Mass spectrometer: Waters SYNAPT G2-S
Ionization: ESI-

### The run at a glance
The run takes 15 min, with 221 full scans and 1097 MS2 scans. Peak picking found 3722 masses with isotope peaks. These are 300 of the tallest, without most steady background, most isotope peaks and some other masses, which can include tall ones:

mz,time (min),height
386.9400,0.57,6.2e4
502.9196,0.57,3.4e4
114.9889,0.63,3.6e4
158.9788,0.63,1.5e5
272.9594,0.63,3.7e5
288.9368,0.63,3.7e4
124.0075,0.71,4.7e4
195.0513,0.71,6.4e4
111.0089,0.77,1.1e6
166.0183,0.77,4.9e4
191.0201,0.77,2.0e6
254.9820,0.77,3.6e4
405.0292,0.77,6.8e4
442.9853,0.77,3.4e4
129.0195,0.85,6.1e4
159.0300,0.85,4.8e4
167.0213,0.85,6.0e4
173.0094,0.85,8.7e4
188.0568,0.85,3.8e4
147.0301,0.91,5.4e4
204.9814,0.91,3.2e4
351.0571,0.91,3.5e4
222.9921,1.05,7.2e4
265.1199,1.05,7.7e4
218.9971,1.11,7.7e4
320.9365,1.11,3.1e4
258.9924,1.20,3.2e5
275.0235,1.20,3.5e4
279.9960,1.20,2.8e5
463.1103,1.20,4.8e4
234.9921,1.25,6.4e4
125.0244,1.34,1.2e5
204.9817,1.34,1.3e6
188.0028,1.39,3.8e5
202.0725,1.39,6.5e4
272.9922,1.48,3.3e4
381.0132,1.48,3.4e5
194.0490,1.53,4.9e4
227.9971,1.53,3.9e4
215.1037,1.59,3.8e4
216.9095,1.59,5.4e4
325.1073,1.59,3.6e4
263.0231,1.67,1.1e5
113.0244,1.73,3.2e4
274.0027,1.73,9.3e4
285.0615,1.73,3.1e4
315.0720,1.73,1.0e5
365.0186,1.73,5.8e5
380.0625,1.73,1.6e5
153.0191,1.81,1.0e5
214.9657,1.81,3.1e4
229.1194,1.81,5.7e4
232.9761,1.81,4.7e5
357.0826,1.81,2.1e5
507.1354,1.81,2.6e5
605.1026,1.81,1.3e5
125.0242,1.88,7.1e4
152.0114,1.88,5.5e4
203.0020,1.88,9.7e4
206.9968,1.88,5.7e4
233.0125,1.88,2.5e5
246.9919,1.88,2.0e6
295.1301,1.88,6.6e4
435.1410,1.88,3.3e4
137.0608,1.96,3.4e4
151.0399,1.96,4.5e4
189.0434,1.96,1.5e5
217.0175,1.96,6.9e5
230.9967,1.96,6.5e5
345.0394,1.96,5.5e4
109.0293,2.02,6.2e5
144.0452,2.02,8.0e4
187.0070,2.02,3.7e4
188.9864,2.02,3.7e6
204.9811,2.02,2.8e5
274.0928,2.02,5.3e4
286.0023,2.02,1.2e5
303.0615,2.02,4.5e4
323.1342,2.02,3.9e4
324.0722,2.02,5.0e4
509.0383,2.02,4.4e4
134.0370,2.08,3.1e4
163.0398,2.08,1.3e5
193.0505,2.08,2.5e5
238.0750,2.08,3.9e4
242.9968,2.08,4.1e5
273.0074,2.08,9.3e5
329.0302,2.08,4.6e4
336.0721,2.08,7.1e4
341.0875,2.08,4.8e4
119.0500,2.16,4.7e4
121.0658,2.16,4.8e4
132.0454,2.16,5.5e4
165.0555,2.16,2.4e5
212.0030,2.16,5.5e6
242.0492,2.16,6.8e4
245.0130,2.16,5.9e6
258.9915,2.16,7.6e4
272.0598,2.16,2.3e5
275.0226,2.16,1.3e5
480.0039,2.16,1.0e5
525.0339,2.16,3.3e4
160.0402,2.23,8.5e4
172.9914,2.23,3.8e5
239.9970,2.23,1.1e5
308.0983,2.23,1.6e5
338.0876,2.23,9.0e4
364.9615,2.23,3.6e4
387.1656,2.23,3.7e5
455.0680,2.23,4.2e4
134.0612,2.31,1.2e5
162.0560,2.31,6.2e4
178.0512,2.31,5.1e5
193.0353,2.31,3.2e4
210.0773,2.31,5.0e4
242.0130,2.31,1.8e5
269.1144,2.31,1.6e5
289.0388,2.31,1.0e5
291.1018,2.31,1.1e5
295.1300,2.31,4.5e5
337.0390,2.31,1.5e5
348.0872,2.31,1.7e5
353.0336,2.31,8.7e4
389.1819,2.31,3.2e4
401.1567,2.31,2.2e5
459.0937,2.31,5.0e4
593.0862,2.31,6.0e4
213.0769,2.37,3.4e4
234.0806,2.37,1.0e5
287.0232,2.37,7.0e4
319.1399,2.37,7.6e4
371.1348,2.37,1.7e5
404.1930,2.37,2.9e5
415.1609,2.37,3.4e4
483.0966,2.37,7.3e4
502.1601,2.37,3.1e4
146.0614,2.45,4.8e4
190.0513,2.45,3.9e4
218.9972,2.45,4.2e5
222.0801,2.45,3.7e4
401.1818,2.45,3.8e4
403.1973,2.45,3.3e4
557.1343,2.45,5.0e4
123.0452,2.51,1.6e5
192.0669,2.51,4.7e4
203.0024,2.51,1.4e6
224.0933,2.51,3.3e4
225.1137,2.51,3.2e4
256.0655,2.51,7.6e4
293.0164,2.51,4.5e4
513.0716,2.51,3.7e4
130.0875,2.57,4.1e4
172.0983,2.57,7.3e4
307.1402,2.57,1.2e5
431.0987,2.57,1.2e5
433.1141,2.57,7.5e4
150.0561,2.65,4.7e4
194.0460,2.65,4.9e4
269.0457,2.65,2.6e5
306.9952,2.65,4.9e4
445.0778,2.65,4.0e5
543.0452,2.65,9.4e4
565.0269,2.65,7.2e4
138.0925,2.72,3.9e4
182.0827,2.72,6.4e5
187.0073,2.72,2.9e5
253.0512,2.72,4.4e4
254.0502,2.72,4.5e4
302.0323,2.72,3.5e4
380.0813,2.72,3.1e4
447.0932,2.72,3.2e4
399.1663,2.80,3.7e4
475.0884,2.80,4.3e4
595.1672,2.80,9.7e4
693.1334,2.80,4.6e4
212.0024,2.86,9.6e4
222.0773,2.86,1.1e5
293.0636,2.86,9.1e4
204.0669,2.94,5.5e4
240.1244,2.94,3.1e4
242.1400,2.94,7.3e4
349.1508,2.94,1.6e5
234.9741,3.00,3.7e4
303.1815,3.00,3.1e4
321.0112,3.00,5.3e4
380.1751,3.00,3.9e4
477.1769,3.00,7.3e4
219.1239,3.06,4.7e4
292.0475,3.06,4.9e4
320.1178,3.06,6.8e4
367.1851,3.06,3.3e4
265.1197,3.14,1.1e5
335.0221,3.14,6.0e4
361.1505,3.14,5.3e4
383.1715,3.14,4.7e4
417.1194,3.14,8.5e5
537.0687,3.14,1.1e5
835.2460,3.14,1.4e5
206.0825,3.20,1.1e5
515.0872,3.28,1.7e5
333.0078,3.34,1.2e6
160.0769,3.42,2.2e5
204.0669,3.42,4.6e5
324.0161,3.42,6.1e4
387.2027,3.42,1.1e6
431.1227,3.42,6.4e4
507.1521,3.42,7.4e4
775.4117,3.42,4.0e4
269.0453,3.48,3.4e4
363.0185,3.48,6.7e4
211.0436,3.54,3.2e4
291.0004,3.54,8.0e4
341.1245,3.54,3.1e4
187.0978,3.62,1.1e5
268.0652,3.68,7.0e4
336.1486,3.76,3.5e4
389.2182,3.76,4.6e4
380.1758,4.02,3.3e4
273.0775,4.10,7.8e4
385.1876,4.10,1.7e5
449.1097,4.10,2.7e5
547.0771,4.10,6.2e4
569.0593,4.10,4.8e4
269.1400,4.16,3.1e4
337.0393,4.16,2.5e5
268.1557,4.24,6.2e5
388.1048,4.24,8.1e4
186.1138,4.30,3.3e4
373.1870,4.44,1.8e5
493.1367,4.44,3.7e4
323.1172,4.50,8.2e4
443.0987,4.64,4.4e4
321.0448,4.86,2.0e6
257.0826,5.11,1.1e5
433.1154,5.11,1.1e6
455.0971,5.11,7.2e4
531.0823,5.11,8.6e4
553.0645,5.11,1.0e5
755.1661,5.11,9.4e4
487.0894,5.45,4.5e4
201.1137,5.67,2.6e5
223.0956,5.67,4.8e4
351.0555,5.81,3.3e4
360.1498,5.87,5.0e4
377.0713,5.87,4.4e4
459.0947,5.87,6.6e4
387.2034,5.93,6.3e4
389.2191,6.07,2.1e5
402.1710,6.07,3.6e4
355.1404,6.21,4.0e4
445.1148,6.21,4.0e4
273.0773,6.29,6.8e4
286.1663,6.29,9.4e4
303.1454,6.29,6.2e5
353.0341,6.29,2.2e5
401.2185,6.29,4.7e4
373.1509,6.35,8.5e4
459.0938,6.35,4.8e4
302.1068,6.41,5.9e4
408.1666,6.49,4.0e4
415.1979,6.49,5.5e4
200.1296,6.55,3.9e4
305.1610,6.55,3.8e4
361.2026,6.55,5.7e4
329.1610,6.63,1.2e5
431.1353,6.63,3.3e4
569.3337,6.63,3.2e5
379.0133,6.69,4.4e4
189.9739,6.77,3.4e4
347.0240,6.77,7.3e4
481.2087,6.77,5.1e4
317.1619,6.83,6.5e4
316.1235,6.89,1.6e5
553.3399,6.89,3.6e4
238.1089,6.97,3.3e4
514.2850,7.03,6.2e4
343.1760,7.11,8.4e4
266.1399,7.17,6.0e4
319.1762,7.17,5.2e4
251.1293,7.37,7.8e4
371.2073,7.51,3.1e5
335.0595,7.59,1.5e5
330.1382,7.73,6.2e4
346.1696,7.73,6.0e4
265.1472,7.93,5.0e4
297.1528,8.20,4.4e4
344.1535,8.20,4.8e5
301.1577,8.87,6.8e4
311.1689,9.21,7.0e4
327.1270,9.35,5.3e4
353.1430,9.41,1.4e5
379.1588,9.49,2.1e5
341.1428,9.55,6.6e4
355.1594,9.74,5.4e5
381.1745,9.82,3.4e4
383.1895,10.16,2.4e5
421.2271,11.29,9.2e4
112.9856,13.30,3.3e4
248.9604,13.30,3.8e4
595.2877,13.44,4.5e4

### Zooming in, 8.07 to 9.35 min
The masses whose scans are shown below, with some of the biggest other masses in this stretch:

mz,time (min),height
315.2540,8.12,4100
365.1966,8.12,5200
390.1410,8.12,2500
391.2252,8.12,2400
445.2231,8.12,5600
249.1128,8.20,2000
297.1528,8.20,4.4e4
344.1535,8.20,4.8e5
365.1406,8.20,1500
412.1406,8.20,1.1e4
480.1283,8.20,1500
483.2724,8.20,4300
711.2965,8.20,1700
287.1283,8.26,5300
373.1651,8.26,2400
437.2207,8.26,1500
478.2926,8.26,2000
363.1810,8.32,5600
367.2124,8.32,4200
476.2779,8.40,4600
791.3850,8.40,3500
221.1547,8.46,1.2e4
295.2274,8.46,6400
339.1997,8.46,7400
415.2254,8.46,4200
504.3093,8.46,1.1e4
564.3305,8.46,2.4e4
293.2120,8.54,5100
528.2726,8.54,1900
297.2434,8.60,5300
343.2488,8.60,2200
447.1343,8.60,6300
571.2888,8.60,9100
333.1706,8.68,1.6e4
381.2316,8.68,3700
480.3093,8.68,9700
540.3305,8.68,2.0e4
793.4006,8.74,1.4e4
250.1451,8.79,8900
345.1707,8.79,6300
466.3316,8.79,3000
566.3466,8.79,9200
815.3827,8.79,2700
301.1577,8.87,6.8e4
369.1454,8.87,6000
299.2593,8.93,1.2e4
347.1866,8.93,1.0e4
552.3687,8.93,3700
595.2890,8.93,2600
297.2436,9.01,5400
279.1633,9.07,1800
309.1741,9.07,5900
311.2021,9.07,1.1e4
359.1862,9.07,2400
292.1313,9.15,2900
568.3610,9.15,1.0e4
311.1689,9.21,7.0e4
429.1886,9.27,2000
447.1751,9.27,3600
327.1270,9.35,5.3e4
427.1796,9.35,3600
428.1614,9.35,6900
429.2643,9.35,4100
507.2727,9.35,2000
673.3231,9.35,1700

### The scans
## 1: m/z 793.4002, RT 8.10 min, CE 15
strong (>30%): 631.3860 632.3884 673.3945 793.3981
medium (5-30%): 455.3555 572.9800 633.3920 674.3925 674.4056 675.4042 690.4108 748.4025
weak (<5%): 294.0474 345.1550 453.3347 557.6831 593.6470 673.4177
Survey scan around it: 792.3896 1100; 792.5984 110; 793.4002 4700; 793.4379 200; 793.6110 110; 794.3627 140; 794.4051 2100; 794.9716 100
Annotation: [M-H]- of C41H62O15; a weak lead is Betavulgaroside IV, CC1(C)CCC2(C(=O)O)CCC3(C)C(=CCC4C5(C)CCC(OC6OC(C(=O)O)C(O)C(OC(OCC(=O)O)C(O)C(=O)O)C6O)C(C)(C)C5CCC43C)C2C1 or something close to it. Class: Prenol lipids.
Annotated peaks:
- 345.1550: C16H25O8-
- 453.3347: C30H45O3-
- 455.3555: C30H47O3-
- 673.3945: C38H57O10-
- 793.3981: precursor

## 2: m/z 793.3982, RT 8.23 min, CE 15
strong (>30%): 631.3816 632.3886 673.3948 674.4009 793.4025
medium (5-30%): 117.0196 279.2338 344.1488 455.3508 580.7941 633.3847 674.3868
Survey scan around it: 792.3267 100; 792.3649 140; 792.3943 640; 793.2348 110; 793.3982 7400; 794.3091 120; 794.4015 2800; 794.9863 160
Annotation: [M-H]- of C41H62O15; a weak lead is Betavulgaroside IV, CC1(C)CCC2(C(=O)O)CCC3(C)C(=CCC4C5(C)CCC(OC6OC(C(=O)O)C(O)C(OC(OCC(=O)O)C(O)C(=O)O)C6O)C(C)(C)C5CCC43C)C2C1 or something close to it. Class: Prenol lipids.
Annotated peaks:
- 117.0196: C4H5O4-
- 279.2338: C18H31O2-
- 455.3508: C30H47O3-
- 631.3816: C36H55O9-
- 673.3948: C38H57O10-
- 793.4025: precursor

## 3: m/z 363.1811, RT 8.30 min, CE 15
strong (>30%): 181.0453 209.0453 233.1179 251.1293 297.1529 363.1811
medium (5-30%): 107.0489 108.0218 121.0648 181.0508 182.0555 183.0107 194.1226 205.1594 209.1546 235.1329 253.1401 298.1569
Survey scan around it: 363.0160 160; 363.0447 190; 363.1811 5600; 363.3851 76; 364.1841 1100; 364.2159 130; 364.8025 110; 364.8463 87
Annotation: Tentative composition C20H27O6-.
Annotated peaks:
- 107.0489: C7H7O-
- 121.0648: C8H9O-
- 181.0508: C9H9O4-
- 205.1594: C14H21O-
- 209.0453: C10H9O5-
- 209.1546: C13H21O2-
- 233.1179: C14H17O3-
- 235.1329: C14H19O3-
- 251.1293: C14H19O4-
- 363.1811: precursor

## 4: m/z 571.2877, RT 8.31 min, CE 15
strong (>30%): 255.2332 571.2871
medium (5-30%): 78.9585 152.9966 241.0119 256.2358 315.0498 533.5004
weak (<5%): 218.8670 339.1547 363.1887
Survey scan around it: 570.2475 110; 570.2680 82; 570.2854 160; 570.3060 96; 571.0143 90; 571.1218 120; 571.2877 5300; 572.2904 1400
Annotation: Fragments are those of a lysophosphatidylinositol. Mass fits LPI 16:0, C25H49O12P, as [M-H]-.
Annotated peaks:
- 78.9585: O3P-
- 152.9966: C3H6O5P-
- 241.0119: C6H10O8P-
- 255.2332: C16H31O2-
- 315.0498: C9H16O10P-
- 571.2871: precursor

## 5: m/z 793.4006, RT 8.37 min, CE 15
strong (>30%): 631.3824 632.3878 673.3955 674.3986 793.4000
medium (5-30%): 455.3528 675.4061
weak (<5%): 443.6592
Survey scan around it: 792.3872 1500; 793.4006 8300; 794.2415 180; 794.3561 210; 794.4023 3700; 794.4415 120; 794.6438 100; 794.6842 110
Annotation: [M-H]- of C41H62O15; a weak lead is Betavulgaroside IV, CC1(C)CCC2(C(=O)O)CCC3(C)C(=CCC4C5(C)CCC(OC6OC(C(=O)O)C(O)C(OC(OCC(=O)O)C(O)C(=O)O)C6O)C(C)(C)C5CCC43C)C2C1 or something close to it.
Annotated peaks:
- 455.3528: C30H47O3-
- 631.3824: C36H55O9-
- 673.3955: C38H57O10-
- 675.4061: C38H59O10-
- 793.4000: precursor

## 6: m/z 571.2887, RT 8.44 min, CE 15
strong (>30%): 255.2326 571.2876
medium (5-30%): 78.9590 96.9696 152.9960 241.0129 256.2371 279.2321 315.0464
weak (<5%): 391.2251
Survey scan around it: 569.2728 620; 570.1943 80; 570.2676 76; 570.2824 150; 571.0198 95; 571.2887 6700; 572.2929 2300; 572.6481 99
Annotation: lysophosphatidylinositol; LPI 16:0; C25H49O12P; [M-H]-.
Annotated peaks:
- 78.9590: O3P-
- 96.9696: H2O4P-
- 152.9960: C3H6O5P-
- 255.2326: C16H31O2-
- 315.0464: C9H16O10P-
- 391.2251: C19H36O6P-
- 571.2876: precursor

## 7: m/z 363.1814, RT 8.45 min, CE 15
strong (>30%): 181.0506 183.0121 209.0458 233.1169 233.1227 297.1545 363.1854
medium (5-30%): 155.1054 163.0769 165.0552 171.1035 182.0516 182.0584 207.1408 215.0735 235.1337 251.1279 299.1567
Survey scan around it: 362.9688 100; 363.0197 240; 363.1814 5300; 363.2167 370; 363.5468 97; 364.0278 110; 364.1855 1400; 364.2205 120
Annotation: Tentative composition C20H27O6-.
Annotated peaks:
- 163.0769: C10H11O2-
- 165.0552: C9H9O3-
- 171.1035: C9H15O3-
- 181.0506: C9H9O4-
- 207.1408: C13H19O2-
- 209.0458: C10H9O5-
- 215.0735: C13H11O3-
- 233.1169: C14H17O3-
- 235.1337: C14H19O3-
- 251.1279: C14H19O4-
- 363.1854: precursor

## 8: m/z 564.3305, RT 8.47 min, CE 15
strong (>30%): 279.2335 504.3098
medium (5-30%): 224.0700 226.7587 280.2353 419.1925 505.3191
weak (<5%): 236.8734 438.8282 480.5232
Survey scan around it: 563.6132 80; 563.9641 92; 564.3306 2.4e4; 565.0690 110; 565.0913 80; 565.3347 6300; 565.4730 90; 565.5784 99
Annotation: [M+HCOO]- of LPC 18:2, C26H50NO7P (rule-based lipid annotation).
Annotated peaks:
- 279.2335: C18H31O2-
- 504.3098: C25H47NO7P-

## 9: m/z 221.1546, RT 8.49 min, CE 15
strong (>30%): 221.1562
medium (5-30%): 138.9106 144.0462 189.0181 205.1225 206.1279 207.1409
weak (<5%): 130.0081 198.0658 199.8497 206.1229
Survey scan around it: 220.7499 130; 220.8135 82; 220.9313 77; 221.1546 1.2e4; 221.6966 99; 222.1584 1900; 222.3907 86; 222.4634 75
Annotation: C14H21O2-; most likely C14H22O2 as [M-H]-. No structure assigned.

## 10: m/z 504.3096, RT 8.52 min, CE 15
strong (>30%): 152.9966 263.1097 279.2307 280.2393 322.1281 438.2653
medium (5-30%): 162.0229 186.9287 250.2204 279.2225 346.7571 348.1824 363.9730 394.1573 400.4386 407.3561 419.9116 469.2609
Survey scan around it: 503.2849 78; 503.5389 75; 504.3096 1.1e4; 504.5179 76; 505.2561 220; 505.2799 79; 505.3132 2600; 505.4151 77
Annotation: Comes out with scan 8, whose fragments include this mass, so it may be a piece broken off in the ion source. Without that clue: Composition C25H47NO7P-; not identified further. A better scan would help confirm this. Much of the strong signal is not assigned to this ion.

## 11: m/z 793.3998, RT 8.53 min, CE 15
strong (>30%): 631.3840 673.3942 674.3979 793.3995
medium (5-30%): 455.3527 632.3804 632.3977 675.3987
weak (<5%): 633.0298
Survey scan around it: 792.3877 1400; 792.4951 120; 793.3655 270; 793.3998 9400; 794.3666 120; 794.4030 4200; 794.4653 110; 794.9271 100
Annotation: [M-H]- of C41H62O15; a weak lead is Betavulgaroside IV, CC1(C)CCC2(C(=O)O)CCC3(C)C(=CCC4C5(C)CCC(OC6OC(C(=O)O)C(O)C(OC(OCC(=O)O)C(O)C(=O)O)C6O)C(C)(C)C5CCC43C)C2C1 or something close to it.
Annotated peaks:
- 455.3527: C30H47O3-
- 631.3840: C36H55O9-
- 673.3942: C38H57O10-
- 793.3995: precursor

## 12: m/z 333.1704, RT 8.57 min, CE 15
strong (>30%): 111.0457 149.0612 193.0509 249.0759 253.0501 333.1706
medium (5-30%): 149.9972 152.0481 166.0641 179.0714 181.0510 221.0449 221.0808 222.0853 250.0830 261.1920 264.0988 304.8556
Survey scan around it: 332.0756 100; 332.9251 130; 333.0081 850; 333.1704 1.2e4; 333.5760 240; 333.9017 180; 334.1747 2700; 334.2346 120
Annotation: Tentative composition C19H25O5-.
Annotated peaks:
- 111.0457: C6H7O2-
- 149.0612: C9H9O2-
- 179.0714: C10H11O3-
- 181.0510: C9H9O4-
- 193.0509: C10H9O4-
- 221.0449: C11H9O5-
- 221.0808: C12H13O4-
- 249.0759: C13H13O5-
- 333.1706: precursor

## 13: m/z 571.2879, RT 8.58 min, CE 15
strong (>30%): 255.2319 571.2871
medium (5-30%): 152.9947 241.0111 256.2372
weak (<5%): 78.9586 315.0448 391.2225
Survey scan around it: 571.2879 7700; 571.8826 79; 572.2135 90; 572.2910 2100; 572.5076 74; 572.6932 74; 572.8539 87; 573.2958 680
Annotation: Level 3: LPI 16:0 | C25H49O12P | [M-H]-.
Annotated peaks:
- 78.9586: O3P-
- 152.9947: C3H6O5P-
- 241.0111: C6H10O8P-
- 255.2319: C16H31O2-
- 391.2225: C19H36O6P-
- 571.2871: precursor

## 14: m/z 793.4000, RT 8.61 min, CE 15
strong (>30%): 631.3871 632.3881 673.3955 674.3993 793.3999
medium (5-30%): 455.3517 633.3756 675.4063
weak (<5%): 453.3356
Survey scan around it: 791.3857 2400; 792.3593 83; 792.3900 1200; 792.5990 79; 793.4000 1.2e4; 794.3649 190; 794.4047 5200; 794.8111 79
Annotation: [M-H]- of C41H62O15; a weak lead is Betavulgaroside IV, CC1(C)CCC2(C(=O)O)CCC3(C)C(=CCC4C5(C)CCC(OC6OC(C(=O)O)C(O)C(OC(OCC(=O)O)C(O)C(=O)O)C6O)C(C)(C)C5CCC43C)C2C1 or something close to it.
Annotated peaks:
- 453.3356: C30H45O3-
- 455.3517: C30H47O3-
- 673.3955: C38H57O10-
- 675.4063: C38H59O10-
- 793.3999: precursor

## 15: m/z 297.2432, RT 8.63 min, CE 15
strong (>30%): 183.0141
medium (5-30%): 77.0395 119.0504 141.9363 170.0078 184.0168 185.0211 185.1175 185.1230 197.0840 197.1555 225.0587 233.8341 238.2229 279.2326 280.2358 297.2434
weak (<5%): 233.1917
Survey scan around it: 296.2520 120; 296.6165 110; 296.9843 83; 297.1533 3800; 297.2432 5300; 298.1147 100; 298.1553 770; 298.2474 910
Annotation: Composition C18H33O3-; not identified further. The spectrum may be mixed.

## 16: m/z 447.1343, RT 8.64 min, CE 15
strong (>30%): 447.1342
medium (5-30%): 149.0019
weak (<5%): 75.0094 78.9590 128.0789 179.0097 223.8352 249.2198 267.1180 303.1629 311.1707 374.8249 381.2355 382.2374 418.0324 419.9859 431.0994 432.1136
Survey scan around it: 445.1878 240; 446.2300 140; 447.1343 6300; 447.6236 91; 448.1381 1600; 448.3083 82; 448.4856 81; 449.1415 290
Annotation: Formula: undetermined. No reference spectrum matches.

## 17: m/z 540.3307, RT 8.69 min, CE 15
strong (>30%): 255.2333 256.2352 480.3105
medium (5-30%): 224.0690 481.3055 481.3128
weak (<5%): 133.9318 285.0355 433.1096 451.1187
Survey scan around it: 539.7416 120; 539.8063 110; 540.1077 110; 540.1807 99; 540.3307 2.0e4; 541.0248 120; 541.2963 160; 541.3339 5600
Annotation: LPC 16:0, C24H50NO7P, [M+HCOO]-; lysophosphatidylcholine by its class-specific fragments.
Annotated peaks:
- 224.0690: C7H15NO5P-
- 255.2333: C16H31O2-
- 480.3105: C23H47NO7P-

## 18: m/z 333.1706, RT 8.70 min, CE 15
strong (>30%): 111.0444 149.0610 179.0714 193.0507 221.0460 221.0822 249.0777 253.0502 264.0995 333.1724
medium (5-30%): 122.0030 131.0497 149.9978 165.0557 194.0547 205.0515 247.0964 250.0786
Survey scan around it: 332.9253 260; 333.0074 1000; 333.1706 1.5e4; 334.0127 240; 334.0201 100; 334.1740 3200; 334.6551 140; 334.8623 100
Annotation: Tentative composition C19H25O5-.
Annotated peaks:
- 111.0444: C6H7O2-
- 131.0497: C9H7O-
- 149.0610: C9H9O2-
- 165.0557: C9H9O3-
- 179.0714: C10H11O3-
- 193.0507: C10H9O4-
- 205.0515: C11H9O4-
- 221.0460: C11H9O5-
- 221.0822: C12H13O4-
- 247.0964: C14H15O4-
- 249.0777: C13H13O5-
- 333.1724: precursor

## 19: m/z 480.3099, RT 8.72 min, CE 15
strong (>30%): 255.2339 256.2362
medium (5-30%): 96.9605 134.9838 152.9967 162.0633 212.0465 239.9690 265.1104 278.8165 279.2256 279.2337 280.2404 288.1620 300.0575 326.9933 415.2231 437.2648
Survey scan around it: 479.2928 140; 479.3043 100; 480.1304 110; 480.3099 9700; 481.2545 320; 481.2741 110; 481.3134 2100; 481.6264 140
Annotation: Appears at about the same time as scan 17, whose fragments include this mass, so it may be a piece broken off in the ion source. From this scan alone: Tentative composition C23H47NO7P-.
Candidates for C23H48NO7P [M-H]-, with the chance of each:
- CCCCCCCCCCCCCCCC(=O)OCC(O)COP(=O)(O)OCCN(C)C 0.38
- CCCCCCCCCCCCCCCC(=O)OC(COCC)COP(=O)(O)OCCN 0.04
- other 0.58
Annotated peaks:
- 152.9967: C3H6O5P-
- 212.0465: C9H11NO3P-
- 255.2339: C16H31O2-
- 279.2337: C18H31O2-
- 437.2648: C21H42O7P-

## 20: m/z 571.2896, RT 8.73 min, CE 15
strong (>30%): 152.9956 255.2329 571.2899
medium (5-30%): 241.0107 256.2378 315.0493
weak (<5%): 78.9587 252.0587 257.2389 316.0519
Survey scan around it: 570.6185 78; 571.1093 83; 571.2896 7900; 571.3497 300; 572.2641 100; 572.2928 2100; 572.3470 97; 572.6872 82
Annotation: Lipid: LPI 16:0 (C25H49O12P, [M-H]-).
Annotated peaks:
- 78.9587: O3P-
- 152.9956: C3H6O5P-
- 241.0107: C6H10O8P-
- 255.2329: C16H31O2-
- 315.0493: C9H16O10P-
- 571.2899: precursor

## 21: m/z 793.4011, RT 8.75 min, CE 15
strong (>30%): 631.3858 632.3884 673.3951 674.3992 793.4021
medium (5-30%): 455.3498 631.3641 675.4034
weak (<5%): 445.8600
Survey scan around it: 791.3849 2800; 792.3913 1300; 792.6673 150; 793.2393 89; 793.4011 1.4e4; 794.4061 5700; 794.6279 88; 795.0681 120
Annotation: [M-H]- of C41H62O15; a weak lead is Betavulgaroside IV, CC1(C)CCC2(C(=O)O)CCC3(C)C(=CCC4C5(C)CCC(OC6OC(C(=O)O)C(O)C(OC(OCC(=O)O)C(O)C(=O)O)C6O)C(C)(C)C5CCC43C)C2C1 or something close to it. Class: Prenol lipids.
Annotated peaks:
- 455.3498: C30H47O3-
- 631.3641: C39H51O7-
- 673.3951: C38H57O10-
- 793.4021: precursor

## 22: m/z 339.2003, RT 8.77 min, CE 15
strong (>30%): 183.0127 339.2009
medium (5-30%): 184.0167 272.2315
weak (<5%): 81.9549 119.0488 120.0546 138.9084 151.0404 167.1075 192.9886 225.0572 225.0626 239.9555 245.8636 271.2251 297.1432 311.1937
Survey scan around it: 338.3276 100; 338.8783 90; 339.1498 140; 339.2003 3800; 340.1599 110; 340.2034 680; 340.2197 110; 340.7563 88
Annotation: C19H31O3S-; most likely C19H32O3S as [M-H]-. No structure assigned.
Candidates for C19H32O3S [M-H]-, with the chance of each:
- 4-tridecylbenzenesulfonic acid, CCCCCCCCCCCCCc1ccc(S(=O)(=O)O)cc1 0.29
- 4-tridecan-3-ylbenzenesulfonic acid, CCCCCCCCCCC(CC)c1ccc(S(=O)(=O)O)cc1 0.04
- other 0.67
Annotated peaks:
- 151.0404: C8H7O3-
- 167.1075: C10H15O2-
- 183.0127: C8H7O3S-
- 225.0572: C11H13O3S-
- 339.2009: precursor

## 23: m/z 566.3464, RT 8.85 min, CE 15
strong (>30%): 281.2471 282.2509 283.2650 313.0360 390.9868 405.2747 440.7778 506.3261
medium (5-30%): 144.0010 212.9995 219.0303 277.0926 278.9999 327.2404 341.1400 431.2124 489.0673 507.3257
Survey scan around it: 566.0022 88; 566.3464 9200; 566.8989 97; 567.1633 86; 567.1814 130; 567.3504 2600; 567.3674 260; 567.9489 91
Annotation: [M+HCOO]- of LPC 18:1, C26H52NO7P (rule-based lipid annotation).
Annotated peaks:
- 219.0303: C11H7O5-
- 281.2471: C18H33O2-
- 283.2650: C18H35O2-
- 341.1400: C13H26O8P-
- 405.2747: C21H42O5P-
- 506.3261: C25H49NO7P-

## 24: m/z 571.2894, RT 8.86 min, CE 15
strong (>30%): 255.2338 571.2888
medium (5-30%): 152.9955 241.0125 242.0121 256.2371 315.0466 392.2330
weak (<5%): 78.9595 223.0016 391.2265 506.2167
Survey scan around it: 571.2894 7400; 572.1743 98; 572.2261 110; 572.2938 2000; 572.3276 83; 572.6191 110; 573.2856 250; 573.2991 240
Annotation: Fragments are those of a lysophosphatidylinositol. Mass fits LPI 16:0, C25H49O12P, as [M-H]-.
Annotated peaks:
- 78.9595: O3P-
- 152.9955: C3H6O5P-
- 223.0016: C6H8O7P-
- 255.2338: C16H31O2-
- 315.0466: C9H16O10P-
- 391.2265: C19H36O6P-
- 571.2888: precursor

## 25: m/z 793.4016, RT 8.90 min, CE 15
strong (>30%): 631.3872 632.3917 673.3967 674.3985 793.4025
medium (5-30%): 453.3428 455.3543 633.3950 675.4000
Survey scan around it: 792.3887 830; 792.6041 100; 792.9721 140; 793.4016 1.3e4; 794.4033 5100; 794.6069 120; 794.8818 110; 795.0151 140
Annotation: [M-H]- of C41H62O15; a weak lead is Betavulgaroside IV, CC1(C)CCC2(C(=O)O)CCC3(C)C(=CCC4C5(C)CCC(OC6OC(C(=O)O)C(O)C(OC(OCC(=O)O)C(O)C(=O)O)C6O)C(C)(C)C5CCC43C)C2C1 or something close to it.
Annotated peaks:
- 453.3428: C23H49O8-
- 455.3543: C30H47O3-
- 673.3967: C38H57O10-
- 793.4025: precursor

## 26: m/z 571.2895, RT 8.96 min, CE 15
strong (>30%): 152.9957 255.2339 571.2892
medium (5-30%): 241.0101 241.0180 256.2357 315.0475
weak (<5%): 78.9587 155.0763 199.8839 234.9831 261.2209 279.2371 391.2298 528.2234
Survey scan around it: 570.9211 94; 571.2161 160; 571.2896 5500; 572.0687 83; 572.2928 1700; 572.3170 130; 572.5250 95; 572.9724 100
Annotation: Level 3: LPI 16:0 | C25H49O12P | [M-H]-.
Annotated peaks:
- 78.9587: O3P-
- 152.9957: C3H6O5P-
- 241.0101: C6H10O8P-
- 255.2339: C16H31O2-
- 261.2209: C18H29O-
- 315.0475: C9H16O10P-
- 571.2892: precursor

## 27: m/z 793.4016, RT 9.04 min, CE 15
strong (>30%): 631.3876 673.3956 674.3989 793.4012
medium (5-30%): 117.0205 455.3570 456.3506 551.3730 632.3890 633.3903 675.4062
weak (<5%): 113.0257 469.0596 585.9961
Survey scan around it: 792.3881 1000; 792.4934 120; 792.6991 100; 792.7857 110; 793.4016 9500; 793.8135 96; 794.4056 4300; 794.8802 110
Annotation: [M-H]- of C41H62O15; a weak lead is Betavulgaroside IV, CC1(C)CCC2(C(=O)O)CCC3(C)C(=CCC4C5(C)CCC(OC6OC(C(=O)O)C(O)C(OC(OCC(=O)O)C(O)C(=O)O)C6O)C(C)(C)C5CCC43C)C2C1 or something close to it. Class: Prenol lipids.
Annotated peaks:
- 113.0257: C5H5O3-
- 117.0205: C4H5O4-
- 455.3570: C30H47O3-
- 469.0596: C19H17O14-
- 551.3730: C35H51O5-
- 673.3956: C38H57O10-
- 675.4062: C38H59O10-
- 793.4012: precursor

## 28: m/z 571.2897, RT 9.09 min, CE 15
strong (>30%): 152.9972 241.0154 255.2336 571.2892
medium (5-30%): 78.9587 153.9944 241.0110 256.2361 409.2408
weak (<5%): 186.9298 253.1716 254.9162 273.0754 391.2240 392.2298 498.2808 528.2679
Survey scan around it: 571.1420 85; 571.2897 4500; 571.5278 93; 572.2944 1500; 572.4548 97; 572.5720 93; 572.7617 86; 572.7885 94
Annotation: lysophosphatidylinositol; LPI 16:0; C25H49O12P; [M-H]-.
Annotated peaks:
- 78.9587: O3P-
- 152.9972: C3H6O5P-
- 241.0110: C6H10O8P-
- 255.2336: C16H31O2-
- 391.2240: C19H36O6P-
- 409.2408: C19H37O9-
- 571.2892: precursor

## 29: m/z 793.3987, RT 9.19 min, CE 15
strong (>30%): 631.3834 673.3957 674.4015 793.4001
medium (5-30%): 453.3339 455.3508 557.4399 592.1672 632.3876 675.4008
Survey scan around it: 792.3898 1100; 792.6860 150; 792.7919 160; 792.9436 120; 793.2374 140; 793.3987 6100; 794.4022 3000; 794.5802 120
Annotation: [M-H]- of C41H62O15; a weak lead is Betavulgaroside IV, CC1(C)CCC2(C(=O)O)CCC3(C)C(=CCC4C5(C)CCC(OC6OC(C(=O)O)C(O)C(OC(OCC(=O)O)C(O)C(=O)O)C6O)C(C)(C)C5CCC43C)C2C1 or something close to it.
Annotated peaks:
- 453.3339: C30H45O3-
- 455.3508: C30H47O3-
- 631.3834: C36H55O9-
- 673.3957: C38H57O10-
- 793.4001: precursor

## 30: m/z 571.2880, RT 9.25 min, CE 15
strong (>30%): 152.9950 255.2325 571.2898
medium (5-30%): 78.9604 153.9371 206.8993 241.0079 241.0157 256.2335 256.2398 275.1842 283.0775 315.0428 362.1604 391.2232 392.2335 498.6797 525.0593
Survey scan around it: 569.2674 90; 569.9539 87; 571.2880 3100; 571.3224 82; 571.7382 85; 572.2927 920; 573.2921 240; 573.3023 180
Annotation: Likely the lipid LPI 16:0 (C25H49O12P, [M-H]-).
Annotated peaks:
- 78.9604: O3P-
- 152.9950: C3H6O5P-
- 255.2325: C16H31O2-
- 275.1842: C14H27O5-
- 391.2232: C19H36O6P-
- 571.2898: precursor

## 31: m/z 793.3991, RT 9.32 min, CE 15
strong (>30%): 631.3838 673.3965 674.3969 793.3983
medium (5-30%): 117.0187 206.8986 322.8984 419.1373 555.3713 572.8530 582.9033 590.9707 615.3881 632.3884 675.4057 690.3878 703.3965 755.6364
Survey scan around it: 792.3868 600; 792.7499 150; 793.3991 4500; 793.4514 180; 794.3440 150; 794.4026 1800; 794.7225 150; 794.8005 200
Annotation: [M-H]- of C41H62O15; a weak lead is Betavulgaroside IV, CC1(C)CCC2(C(=O)O)CCC3(C)C(=CCC4C5(C)CCC(OC6OC(C(=O)O)C(O)C(OC(OCC(=O)O)C(O)C(=O)O)C6O)C(C)(C)C5CCC43C)C2C1 or something close to it. Class: Prenol lipids.
Annotated peaks:
- 117.0187: C4H5O4-
- 615.3881: C36H55O8-
- 631.3838: C36H55O9-
- 673.3965: C38H57O10-
- 675.4057: C38H59O10-
- 793.3983: precursor

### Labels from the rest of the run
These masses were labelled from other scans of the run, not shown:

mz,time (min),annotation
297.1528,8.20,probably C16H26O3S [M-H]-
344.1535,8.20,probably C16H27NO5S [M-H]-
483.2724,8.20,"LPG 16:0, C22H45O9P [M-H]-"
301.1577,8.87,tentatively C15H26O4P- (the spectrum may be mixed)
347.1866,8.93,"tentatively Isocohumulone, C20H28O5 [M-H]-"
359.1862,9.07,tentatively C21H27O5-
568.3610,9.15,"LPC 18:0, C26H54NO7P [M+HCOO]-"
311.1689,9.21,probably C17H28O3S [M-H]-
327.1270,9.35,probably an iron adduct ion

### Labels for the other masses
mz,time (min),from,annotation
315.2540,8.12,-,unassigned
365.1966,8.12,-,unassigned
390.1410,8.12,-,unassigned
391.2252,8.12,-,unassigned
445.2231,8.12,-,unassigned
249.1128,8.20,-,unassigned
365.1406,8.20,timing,probably [M-H+HCOONa]- of the molecule that gives 297.1528 (C16H26O3S)
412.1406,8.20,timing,probably [M-H+HCOONa]- of the molecule that gives 344.1535 (C16H27NO5S)
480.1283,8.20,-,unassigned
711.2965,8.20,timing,probably [2M+Na-2H]- of the molecule that gives 344.1535 (C16H27NO5S)
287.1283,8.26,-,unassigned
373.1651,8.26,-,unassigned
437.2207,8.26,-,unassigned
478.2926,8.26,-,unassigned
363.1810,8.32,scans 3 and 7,tentatively C20H27O6-
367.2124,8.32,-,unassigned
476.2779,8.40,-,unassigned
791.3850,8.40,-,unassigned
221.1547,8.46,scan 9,probably C14H22O2 [M-H]-
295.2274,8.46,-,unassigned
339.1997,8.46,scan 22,probably C19H32O3S [M-H]-
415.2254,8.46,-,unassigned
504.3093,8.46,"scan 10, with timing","C25H47NO7P-, probably an in-source fragment of the molecule that gives 564.3305 (LPC 18:2)"
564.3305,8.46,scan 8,"LPC 18:2, C26H50NO7P [M+HCOO]-"
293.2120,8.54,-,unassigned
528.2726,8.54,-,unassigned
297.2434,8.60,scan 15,probably C18H33O3- (the spectrum may be mixed)
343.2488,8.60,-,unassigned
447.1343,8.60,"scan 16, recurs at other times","unassigned (perhaps background, or a peak's tail)"
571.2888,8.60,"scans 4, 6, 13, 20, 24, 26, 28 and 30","LPI 16:0, C25H49O12P [M-H]-"
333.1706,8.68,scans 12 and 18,tentatively C19H25O5-
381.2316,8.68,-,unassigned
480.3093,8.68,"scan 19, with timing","C23H47NO7P-, probably an in-source fragment of the molecule that gives 540.3305 (LPC 16:0)"
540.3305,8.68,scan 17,"LPC 16:0, C24H50NO7P [M+HCOO]-"
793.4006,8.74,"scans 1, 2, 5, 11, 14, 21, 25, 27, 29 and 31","tentatively Betavulgaroside IV or an isomer, C41H62O15 [M-H]-"
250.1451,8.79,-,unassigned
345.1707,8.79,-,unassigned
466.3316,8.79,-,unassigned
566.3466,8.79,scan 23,"LPC 18:1, C26H52NO7P [M+HCOO]-"
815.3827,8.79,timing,probably [M+Na-2H]- of the molecule that gives 793.4006 (tentatively Betavulgaroside IV or an isomer)
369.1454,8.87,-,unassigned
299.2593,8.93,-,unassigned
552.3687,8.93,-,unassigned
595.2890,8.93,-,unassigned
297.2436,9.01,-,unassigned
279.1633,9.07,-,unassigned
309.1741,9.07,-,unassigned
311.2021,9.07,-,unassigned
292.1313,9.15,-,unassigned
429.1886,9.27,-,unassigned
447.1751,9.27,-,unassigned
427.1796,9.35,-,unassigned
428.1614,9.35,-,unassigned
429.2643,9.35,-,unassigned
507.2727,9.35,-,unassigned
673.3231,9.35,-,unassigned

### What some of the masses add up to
- At 8.20 min, 3 masses probably come from one molecule, C16H27NO5S: 344.1535 [M-H]-, 412.1406 [M-H+HCOONa]- and 711.2965 [2M+Na-2H]-.
- At 8.20 min, 2 masses probably come from one molecule, C16H26O3S: 297.1528 [M-H]- and 365.1406 [M-H+HCOONa]-.
- At 8.46 min, 2 masses probably come from one molecule, LPC 18:2 (C26H50NO7P): 564.3305 [M+HCOO]- and 504.3093 fragment.
- At 8.68 min, 2 masses probably come from one molecule, LPC 16:0 (C24H50NO7P): 540.3305 [M+HCOO]- and 480.3093 fragment.
- At 8.74 min, 2 masses probably come from one molecule, tentatively Betavulgaroside IV or an isomer (C41H62O15): 793.4006 [M-H]- and 815.3827 [M+Na-2H]-.